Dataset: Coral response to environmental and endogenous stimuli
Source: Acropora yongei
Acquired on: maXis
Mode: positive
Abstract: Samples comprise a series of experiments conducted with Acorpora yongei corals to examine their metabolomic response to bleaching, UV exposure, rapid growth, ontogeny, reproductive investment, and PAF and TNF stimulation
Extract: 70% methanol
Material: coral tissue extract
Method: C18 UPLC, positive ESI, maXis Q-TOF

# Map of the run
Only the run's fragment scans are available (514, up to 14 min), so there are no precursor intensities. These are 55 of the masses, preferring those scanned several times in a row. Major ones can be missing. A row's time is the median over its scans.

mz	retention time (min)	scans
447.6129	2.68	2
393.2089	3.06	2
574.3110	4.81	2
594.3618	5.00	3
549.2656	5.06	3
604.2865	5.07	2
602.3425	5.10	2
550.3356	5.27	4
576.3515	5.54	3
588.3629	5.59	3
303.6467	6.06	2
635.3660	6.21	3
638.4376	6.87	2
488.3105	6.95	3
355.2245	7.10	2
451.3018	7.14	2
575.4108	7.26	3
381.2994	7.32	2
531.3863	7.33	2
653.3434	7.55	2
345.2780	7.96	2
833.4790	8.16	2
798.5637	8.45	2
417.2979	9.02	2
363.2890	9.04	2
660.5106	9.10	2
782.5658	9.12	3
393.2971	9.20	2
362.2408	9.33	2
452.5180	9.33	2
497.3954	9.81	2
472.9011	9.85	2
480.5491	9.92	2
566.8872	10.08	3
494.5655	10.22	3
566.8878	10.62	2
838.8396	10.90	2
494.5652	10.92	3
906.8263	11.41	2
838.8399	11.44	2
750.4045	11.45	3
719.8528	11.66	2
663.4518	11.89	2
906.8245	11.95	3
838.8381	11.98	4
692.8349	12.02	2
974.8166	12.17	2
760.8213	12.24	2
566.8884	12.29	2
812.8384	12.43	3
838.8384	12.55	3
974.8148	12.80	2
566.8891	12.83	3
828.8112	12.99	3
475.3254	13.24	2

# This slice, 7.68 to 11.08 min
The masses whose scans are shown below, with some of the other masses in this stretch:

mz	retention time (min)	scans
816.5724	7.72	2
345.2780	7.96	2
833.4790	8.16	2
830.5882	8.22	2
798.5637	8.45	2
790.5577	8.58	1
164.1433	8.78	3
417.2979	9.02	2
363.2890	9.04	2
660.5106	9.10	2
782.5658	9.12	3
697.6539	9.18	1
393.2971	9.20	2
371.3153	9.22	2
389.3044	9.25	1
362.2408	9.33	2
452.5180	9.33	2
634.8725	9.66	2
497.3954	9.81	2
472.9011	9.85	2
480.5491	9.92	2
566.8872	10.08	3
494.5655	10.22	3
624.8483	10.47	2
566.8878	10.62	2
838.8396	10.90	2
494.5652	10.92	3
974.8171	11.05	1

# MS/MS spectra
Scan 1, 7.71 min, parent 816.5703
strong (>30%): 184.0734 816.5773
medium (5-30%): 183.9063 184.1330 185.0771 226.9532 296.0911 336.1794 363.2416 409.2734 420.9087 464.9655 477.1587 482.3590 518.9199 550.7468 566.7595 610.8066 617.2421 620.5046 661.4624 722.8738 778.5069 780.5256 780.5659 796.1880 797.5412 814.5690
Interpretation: Tentatively the lipid PC 36:3;O2 (C44H82NO10P, [M+H]+). A better scan would help confirm this. (p = 0.68).
Fragment ions: 816.5773 = C44H83NO10P+ precursor; 482.3590 = C24H53NO6P+; 336.1794 = C18H26NO5+; 184.1330 = C10H18NO2+

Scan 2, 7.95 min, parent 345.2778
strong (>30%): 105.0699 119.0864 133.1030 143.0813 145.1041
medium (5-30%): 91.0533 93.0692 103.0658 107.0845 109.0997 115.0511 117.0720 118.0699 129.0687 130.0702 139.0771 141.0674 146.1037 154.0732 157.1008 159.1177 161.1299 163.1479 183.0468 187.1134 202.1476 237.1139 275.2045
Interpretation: Best ion formula, uncertain: C23H37O2+. Some main peaks are unassigned, so the spectrum may be mixed.

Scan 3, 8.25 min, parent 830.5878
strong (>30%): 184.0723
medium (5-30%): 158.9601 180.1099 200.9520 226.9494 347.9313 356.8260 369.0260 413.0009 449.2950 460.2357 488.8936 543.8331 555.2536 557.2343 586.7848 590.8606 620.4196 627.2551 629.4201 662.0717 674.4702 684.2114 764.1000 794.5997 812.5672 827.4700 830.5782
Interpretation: Best ion formula, uncertain: C45H85NO10P+.
Fragment ions: 674.4702 = C36H69NO8P+; 460.2357 = C18H39NO10P+; 184.0723 = C5H15NO4P+

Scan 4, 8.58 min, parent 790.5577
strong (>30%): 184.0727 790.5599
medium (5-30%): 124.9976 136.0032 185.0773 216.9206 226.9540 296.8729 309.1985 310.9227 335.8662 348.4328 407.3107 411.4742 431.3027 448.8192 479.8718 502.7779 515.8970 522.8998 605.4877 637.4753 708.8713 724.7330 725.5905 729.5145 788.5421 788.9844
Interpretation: Ion C42H81NO10P+, likely [M+H]+ of C42H80NO10P; structure open. (p = 0.75).
Fragment ions: 790.5599 = C42H81NO10P+ precursor; 729.5145 = C40H74O9P+ (C2H7NO lost); 184.0727 = C5H15NO4P+

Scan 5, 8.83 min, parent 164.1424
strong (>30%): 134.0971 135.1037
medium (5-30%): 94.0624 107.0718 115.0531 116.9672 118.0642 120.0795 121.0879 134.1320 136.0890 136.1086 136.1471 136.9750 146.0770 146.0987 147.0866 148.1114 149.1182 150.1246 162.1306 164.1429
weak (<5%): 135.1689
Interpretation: Ion C11H18N+, likely [M+H]+ of C11H17N; structure open. A better scan would help confirm this. (p = 0.81).
Fragment ions: 164.1429 = C11H18N+ precursor; 148.1114 = C10H14N+ (CH4 lost); 134.0971 = C9H12N+ (C2H6 lost); 120.0795 = C8H10N+ (C3H8 lost)

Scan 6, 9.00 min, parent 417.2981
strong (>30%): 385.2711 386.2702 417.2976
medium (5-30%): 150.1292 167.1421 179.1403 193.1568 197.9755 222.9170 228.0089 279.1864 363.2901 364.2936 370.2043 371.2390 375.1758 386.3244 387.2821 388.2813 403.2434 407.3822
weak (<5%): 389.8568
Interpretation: Ion C24H42NaO4+, likely [M+Na]+ of C24H42O4; structure open. A better scan would help confirm this. (p = 0.76).
Fragment ions: 417.2976 = C24H42NaO4+ precursor; 385.2711 = C23H38NaO3+ (CH4O lost); 179.1403 = C10H20NaO+

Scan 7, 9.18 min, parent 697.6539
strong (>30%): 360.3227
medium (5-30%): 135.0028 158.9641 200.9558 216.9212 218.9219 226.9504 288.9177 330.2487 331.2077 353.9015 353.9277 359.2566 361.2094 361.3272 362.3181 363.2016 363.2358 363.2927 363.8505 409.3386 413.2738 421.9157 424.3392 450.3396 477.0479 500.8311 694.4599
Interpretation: Best ion formula, uncertain: C44H86N2NaO2+. This ion alone may not settle the call. (p = 0.54)

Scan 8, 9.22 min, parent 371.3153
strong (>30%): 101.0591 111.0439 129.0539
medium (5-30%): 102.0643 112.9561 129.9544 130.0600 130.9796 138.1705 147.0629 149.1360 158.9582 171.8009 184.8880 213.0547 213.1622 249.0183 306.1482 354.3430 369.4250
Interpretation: Best ion formula, uncertain: C22H43O4+. A better scan would help confirm this. (p = 0.81).
Fragment ions: 129.0539 = C6H9O3+; 111.0439 = C6H7O2+; 101.0591 = C5H9O2+

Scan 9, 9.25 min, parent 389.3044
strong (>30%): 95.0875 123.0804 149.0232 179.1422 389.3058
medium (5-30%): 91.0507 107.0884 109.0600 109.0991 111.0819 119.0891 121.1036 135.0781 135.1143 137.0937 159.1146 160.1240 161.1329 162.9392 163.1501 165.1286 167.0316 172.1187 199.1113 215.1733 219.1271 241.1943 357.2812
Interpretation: Best ion formula, uncertain: C25H41O3+. Some main peaks are unassigned, so the spectrum may be mixed.

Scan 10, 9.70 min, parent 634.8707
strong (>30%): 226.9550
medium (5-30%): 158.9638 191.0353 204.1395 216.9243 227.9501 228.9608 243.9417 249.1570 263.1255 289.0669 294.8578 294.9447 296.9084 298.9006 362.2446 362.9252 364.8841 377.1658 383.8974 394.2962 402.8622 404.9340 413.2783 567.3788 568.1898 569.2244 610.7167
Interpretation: Reads as inorganic or metal-containing ion. A better scan would help confirm this. (p = 0.78)

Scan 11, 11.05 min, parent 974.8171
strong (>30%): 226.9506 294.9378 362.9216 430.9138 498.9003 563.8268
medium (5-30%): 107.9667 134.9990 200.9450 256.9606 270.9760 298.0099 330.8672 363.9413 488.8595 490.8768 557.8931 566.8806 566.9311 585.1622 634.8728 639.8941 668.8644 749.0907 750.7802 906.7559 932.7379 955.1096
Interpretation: Best ion formula, uncertain: C63H108NO6+. Some main peaks are unassigned, so the spectrum may be mixed.

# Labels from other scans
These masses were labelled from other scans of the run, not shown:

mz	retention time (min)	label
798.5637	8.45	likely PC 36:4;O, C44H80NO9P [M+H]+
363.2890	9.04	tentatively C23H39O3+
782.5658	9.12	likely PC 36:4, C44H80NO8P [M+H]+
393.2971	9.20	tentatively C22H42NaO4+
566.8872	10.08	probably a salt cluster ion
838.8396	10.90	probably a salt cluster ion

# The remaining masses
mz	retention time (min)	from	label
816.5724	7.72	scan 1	tentatively PC 36:3;O2, C44H82NO10P [M+H]+
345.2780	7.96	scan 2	tentatively C23H37O2+ (the spectrum may be mixed)
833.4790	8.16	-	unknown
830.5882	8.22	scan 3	tentatively C45H85NO10P+
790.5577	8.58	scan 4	probably C42H80NO10P [M+H]+
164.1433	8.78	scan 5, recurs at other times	probably C11H17N [M+H]+ (perhaps background, or a peak's tail)
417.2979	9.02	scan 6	probably C24H42O4 [M+Na]+
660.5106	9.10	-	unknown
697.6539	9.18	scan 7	tentatively C44H86N2NaO2+
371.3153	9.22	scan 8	tentatively C22H43O4+
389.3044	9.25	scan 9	tentatively C25H41O3+ (the spectrum may be mixed)
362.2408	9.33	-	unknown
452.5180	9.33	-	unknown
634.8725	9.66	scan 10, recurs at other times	probably an inorganic or metal-containing ion (perhaps background, or a peak's tail)
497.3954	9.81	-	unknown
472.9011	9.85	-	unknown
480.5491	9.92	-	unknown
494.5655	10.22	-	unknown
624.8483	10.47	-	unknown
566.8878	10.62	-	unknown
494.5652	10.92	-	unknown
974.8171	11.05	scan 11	tentatively C63H108NO6+ (the spectrum may be mixed)